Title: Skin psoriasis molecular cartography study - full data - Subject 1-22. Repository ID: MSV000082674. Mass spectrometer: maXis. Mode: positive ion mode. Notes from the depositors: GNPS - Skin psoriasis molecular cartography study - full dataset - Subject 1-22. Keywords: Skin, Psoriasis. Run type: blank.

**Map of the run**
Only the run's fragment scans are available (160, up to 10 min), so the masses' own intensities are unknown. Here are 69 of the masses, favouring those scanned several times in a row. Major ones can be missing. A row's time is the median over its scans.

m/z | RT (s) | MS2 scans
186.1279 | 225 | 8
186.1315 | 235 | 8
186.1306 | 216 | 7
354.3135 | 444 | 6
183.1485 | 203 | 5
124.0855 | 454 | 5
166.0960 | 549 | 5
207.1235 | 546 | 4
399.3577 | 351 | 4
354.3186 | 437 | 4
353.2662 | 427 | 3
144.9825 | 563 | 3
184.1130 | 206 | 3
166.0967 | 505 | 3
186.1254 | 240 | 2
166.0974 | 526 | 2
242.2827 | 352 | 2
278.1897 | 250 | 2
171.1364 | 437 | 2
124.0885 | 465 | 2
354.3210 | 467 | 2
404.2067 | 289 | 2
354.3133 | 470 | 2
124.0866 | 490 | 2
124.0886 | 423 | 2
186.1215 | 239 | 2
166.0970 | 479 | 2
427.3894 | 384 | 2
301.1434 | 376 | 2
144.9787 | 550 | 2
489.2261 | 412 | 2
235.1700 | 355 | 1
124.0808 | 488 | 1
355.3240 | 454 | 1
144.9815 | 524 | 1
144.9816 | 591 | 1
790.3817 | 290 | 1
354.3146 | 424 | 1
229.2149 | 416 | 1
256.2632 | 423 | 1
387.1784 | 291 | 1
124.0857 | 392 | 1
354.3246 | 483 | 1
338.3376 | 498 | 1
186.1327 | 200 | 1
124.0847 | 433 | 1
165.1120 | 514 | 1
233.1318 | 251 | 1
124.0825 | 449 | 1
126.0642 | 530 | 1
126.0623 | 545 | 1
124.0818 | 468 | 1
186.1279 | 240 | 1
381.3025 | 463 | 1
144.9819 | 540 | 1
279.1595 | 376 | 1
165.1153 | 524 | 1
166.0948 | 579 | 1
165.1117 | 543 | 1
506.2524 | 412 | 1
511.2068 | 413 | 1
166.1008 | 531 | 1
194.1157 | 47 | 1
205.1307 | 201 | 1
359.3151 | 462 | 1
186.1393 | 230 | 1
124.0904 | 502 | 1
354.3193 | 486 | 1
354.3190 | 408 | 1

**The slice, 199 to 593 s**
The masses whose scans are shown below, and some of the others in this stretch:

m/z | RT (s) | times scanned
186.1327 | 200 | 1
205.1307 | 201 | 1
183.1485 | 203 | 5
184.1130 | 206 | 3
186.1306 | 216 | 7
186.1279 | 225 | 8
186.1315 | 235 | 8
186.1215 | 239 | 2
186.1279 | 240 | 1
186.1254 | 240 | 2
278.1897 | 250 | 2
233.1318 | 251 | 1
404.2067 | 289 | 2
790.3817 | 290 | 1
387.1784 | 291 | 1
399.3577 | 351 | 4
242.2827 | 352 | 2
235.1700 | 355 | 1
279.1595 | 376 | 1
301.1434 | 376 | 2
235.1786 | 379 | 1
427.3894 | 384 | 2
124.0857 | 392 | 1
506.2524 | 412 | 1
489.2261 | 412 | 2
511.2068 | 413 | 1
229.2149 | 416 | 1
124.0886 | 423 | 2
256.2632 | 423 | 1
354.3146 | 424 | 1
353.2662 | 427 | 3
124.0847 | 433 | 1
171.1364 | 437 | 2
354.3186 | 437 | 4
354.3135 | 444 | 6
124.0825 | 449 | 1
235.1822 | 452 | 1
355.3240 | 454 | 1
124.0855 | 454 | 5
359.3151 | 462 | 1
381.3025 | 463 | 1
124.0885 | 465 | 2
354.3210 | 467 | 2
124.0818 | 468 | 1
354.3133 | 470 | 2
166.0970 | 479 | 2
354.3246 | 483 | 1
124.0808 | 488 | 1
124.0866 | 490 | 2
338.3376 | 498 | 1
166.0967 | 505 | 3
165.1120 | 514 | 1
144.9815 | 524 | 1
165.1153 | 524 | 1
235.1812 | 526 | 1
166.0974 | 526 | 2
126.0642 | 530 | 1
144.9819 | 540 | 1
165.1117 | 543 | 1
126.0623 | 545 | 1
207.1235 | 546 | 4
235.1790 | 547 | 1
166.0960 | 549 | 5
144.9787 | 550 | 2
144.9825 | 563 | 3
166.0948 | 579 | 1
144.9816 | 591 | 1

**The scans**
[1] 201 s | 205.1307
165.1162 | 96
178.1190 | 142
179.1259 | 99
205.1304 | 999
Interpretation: Composition C10H18N2NaO+; not identified further. A better scan would help confirm this.

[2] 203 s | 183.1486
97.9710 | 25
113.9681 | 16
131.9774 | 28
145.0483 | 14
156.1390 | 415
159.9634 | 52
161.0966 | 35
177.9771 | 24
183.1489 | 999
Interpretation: Likely formula C10H18N2O ([M+H]+, ion C10H19N2O+). A better scan would help confirm this.
Assigned peaks: m/z 156.1390 C9H18NO+ (loss of HCN) | m/z 183.1489 precursor

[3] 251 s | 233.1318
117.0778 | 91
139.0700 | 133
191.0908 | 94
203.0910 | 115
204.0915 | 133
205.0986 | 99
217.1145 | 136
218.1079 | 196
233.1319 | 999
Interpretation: Composition C18H17+; not identified further. A better scan would help confirm this.

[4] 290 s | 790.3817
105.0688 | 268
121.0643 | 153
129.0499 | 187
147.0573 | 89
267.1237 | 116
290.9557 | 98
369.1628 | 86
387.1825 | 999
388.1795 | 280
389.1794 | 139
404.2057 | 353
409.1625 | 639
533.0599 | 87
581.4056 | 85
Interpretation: Ion formula probably C44H56NO12+. Another ion of the same compound would help confirm this.
Assigned peaks: m/z 105.0688 C8H9+ | m/z 121.0643 C8H9O+ | m/z 267.1237 C14H19O5+ | m/z 369.1628 C29H21+ | m/z 388.1795 C14H30NO11+ | m/z 389.1794 C18H29O9+ | m/z 404.2057 C22H30NO6+ | m/z 409.1625 C24H25O6+

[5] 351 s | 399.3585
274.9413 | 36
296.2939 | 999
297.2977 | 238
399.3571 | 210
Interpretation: [M+H]+ of C23H46N2O3; probably pendecamaine, CCCCCCCCCCCCCCCC(=O)NCCC[N+](C)(C)CC(=O)[O-] or a near isomer. Likely class: Carboxylic acids and derivatives.
Assigned peaks: m/z 296.2939 C19H38NO+ (loss of C4H9NO2) | m/z 399.3571 precursor

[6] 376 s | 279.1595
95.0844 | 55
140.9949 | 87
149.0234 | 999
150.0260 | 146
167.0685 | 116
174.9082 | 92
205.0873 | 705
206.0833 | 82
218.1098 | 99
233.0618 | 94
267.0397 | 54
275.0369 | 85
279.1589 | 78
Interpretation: Likely formula C16H22O4 ([M+H]+, ion C16H23O4+). Likely class: Benzene and substituted derivatives. A better scan would help confirm this.
Assigned peaks: m/z 95.0844 C7H11+ (loss of C9H12O4) | m/z 149.0234 C8H5O3+ (loss of C8H18O) | m/z 205.0873 C12H13O3+ (loss of C4H10O) | m/z 279.1589 precursor

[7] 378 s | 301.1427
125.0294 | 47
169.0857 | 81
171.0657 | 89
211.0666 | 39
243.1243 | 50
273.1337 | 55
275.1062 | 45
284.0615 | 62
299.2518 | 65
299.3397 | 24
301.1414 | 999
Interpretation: Elutes with scan 6, and together they fit one molecule, C16H22O4, as [M+H]+ there and [M+Na]+ here. The ion is then C16H22NaO4+.

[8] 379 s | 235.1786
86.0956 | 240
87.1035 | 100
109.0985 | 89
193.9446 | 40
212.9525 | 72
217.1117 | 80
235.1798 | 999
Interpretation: Likely formula C14H22N2O ([M+H]+, ion C14H23N2O+). A better scan would help confirm this.
Assigned peaks: m/z 86.0956 C5H12N+ (loss of C9H11NO) | m/z 235.1798 precursor

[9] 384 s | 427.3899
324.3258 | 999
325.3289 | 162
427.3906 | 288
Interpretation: [M+H]+ of C25H50N2O3; a weak lead is carboxymethyl-dimethyl-[3-(octadecanoylamino)propyl]azanium, CCCCCCCCCCCCCCCCCC(=O)NCCC[N+](C)(C)CC(=O)[O-] or something close to it.
Assigned peaks: m/z 324.3258 C21H42NO+ (loss of C4H9NO2) | m/z 427.3906 precursor

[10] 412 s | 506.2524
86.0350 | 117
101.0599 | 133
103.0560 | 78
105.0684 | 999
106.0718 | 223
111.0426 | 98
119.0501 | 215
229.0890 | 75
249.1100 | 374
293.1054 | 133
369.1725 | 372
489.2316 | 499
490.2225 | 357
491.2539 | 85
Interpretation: Composition C30H36NO6+; not identified further.

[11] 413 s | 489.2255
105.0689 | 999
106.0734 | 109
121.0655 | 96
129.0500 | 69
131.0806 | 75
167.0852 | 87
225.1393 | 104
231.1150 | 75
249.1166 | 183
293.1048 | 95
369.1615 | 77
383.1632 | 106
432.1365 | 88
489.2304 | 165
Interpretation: Ion formula probably C30H33O6+. Another ion of the same compound would help confirm this.
Assigned peaks: m/z 105.0689 C8H9+ | m/z 121.0655 C8H9O+ | m/z 167.0852 C13H11+ | m/z 231.1150 C18H15+ | m/z 369.1615 C29H21+ | m/z 383.1632 C26H23O3+ (loss of C4H10O3) | m/z 489.2304 precursor

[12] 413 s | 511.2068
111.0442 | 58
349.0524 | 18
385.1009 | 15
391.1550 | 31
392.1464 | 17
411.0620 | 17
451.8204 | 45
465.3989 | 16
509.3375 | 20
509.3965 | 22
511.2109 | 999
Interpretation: Composition C30H32NaO6+; not identified further. Another ion of the same compound would help confirm this.

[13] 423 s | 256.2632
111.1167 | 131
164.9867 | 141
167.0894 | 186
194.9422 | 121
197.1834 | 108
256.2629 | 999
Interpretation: Ion formula probably C16H34NO+.

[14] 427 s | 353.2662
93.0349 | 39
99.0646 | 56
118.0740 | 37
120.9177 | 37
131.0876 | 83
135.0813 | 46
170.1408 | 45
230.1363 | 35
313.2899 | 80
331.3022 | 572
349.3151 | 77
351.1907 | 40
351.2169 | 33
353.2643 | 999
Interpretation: Composition C19H38NaO4+; not identified further. Another ion of the same compound would help confirm this.

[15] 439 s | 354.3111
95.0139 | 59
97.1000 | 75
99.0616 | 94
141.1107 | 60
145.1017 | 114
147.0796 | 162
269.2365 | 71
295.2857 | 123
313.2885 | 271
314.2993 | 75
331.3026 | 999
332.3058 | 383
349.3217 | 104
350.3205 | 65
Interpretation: Small ions: 145.1017 C11H13+, 97.1000 C7H13+.

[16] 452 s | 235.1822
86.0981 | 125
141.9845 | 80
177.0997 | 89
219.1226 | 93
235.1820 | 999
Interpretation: Ion formula probably C14H23N2O+. A better scan would help confirm this.

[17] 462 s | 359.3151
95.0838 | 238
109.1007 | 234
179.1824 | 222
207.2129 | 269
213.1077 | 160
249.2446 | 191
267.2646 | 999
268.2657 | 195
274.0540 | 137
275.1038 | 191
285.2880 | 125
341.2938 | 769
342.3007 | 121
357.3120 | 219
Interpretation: Ion formula probably C21H43O4+. Much of the strong signal is not assigned to this ion.

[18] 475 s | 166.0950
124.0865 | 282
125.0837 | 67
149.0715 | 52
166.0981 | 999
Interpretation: Likely formula C8H11N3O ([M+H]+, ion C8H12N3O+).
Assigned peaks: m/z 124.0865 C6H10N3+ (loss of C2H2O) | m/z 149.0715 C8H9N2O+ (loss of NH3) | m/z 166.0981 precursor

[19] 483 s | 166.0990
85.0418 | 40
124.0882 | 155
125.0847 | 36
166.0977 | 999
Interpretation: Likely formula C6H16NO2P ([M+H]+, ion C6H17NO2P+). A better scan would help confirm this.

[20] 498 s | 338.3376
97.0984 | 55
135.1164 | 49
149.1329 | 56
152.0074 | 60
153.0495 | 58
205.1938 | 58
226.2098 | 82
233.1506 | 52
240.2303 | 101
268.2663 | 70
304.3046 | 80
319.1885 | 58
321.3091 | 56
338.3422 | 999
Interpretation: Small ions: 135.1164 C10H15+.

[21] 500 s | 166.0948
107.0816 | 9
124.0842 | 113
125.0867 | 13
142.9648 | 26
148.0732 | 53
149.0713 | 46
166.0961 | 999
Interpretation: Ion formula probably C6H13N3NaO+. A better scan would help confirm this.

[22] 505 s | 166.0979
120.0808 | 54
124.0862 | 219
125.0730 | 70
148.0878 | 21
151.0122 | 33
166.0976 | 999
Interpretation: Ion formula probably C8H12N3O+.
Assigned peaks: m/z 124.0862 C6H10N3+ (loss of C2H2O) | m/z 148.0878 C8H10N3+ (loss of H2O) | m/z 166.0976 precursor

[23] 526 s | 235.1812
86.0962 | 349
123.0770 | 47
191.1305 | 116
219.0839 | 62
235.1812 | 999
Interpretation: Likely formula C14H22N2O ([M+H]+, ion C14H23N2O+).
Assigned peaks: m/z 86.0962 C5H12N+ (loss of C9H11NO) | m/z 191.1305 C12H17NO+• | m/z 235.1812 precursor

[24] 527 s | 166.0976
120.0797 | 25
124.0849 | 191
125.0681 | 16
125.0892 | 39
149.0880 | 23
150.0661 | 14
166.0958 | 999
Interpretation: Ion formula probably C8H12N3O+. A better scan would help confirm this.

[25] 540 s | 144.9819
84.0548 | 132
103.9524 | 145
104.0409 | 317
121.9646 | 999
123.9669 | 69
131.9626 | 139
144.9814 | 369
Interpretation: Ion formula probably C2H7ClO3P+. A better scan would help confirm this. Much of the strong signal is not assigned to this ion.

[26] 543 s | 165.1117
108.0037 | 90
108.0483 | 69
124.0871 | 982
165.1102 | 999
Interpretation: Ion formula probably C6H14N4Na+. A better scan would help confirm this.
Assigned peaks: m/z 124.0871 C6H10N3+ | m/z 165.1102 precursor

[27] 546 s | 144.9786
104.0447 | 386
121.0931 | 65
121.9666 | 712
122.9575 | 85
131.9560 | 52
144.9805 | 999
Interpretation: Likely inorganic or metal-containing ion.

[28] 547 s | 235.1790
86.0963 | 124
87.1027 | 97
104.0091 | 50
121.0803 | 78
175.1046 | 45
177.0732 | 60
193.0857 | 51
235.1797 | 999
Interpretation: Ion formula probably C14H23N2O+.

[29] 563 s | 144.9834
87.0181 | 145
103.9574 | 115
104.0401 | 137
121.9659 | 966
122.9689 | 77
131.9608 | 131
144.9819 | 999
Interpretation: Ion formula probably C5H2N2NaS+. A better scan would help confirm this. Much of the strong signal is not assigned to this ion.

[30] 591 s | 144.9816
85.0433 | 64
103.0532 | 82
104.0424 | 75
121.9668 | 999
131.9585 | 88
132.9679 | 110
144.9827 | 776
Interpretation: Ion formula probably C2H7ClO3P+. A better scan would help confirm this. Much of the strong signal is not assigned to this ion.

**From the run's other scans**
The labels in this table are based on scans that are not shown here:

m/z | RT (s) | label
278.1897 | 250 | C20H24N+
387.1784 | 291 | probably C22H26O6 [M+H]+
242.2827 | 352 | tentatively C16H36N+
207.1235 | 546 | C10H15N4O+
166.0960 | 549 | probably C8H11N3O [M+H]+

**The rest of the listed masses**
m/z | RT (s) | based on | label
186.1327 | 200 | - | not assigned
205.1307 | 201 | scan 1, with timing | probably [M+Na]+ of the molecule that gives 183.1485 (C10H18N2O)
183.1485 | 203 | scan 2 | probably C10H18N2O [M+H]+
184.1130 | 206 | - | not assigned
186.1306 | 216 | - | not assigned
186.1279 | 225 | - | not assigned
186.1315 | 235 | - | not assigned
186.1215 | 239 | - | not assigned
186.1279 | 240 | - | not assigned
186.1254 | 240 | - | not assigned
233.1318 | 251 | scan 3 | probably C18H17+
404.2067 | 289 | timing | probably [M+NH4]+ of the molecule that gives 387.1784 (C22H26O6)
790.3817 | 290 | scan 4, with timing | probably [2M+NH4]+ of the molecule that gives 387.1784 (C22H26O6)
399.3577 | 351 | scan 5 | likely pendecamaine or an isomer, C23H46N2O3 [M+H]+, usually a lab contaminant
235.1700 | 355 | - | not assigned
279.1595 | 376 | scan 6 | probably C16H22O4 [M+H]+
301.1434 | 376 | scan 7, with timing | probably [M+Na]+ of the molecule that gives 279.1595 (C16H22O4)
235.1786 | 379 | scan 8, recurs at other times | probably C14H22N2O [M+H]+ (perhaps background, or a peak's tail)
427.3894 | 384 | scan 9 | tentatively carboxymethyl-dimethyl-[3-(octadecanoylamino)propyl]azanium or an isomer, C25H50N2O3 [M+H]+, usually a lab contaminant
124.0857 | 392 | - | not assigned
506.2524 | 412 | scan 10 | probably C30H36NO6+
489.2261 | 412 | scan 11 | tentatively C30H33O6+
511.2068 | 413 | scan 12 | probably C30H32NaO6+
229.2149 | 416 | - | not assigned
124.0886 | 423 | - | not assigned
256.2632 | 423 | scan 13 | tentatively C16H34NO+
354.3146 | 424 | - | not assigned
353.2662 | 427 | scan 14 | probably C19H38NaO4+
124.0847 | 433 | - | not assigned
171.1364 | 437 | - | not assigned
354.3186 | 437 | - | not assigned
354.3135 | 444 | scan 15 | not assigned
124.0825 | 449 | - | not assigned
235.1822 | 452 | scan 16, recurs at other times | tentatively C14H23N2O+ (perhaps background, or a peak's tail)
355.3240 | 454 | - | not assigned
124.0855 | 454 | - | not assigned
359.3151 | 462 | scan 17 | tentatively C21H43O4+ (the spectrum may be mixed)
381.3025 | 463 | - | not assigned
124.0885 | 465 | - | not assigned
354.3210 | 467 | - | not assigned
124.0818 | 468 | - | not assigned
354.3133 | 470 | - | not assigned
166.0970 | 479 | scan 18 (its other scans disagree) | probably C8H11N3O [M+H]+
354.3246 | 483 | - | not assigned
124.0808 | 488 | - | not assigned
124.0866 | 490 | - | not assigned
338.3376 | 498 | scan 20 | not assigned
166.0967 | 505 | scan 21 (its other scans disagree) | tentatively C6H13N3NaO+
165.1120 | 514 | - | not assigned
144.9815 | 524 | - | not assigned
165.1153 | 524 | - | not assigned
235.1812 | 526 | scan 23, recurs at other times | probably C14H22N2O [M+H]+ (perhaps background, or a peak's tail)
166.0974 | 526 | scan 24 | tentatively C8H12N3O+
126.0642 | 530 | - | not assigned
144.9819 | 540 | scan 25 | tentatively C2H7ClO3P+ (the spectrum may be mixed)
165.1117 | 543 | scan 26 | tentatively C6H14N4Na+
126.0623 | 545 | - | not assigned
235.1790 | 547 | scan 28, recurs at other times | tentatively C14H23N2O+ (perhaps background, or a peak's tail)
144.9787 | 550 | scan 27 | probably an inorganic or metal-containing ion
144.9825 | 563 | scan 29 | tentatively C5H2N2NaS+ (the spectrum may be mixed)
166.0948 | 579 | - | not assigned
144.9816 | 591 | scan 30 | tentatively C2H7ClO3P+ (the spectrum may be mixed)

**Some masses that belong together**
- At 203 s, 2 masses probably come from one molecule, C10H18N2O: 183.1485 [M+H]+ and 205.1307 [M+Na]+.
- At 291 s, 3 masses probably come from one molecule, C22H26O6: 387.1784 [M+H]+, 404.2067 [M+NH4]+ and 790.3817 [2M+NH4]+.
- At 376 s, 2 masses probably come from one molecule, C16H22O4: 279.1595 [M+H]+ and 301.1434 [M+Na]+.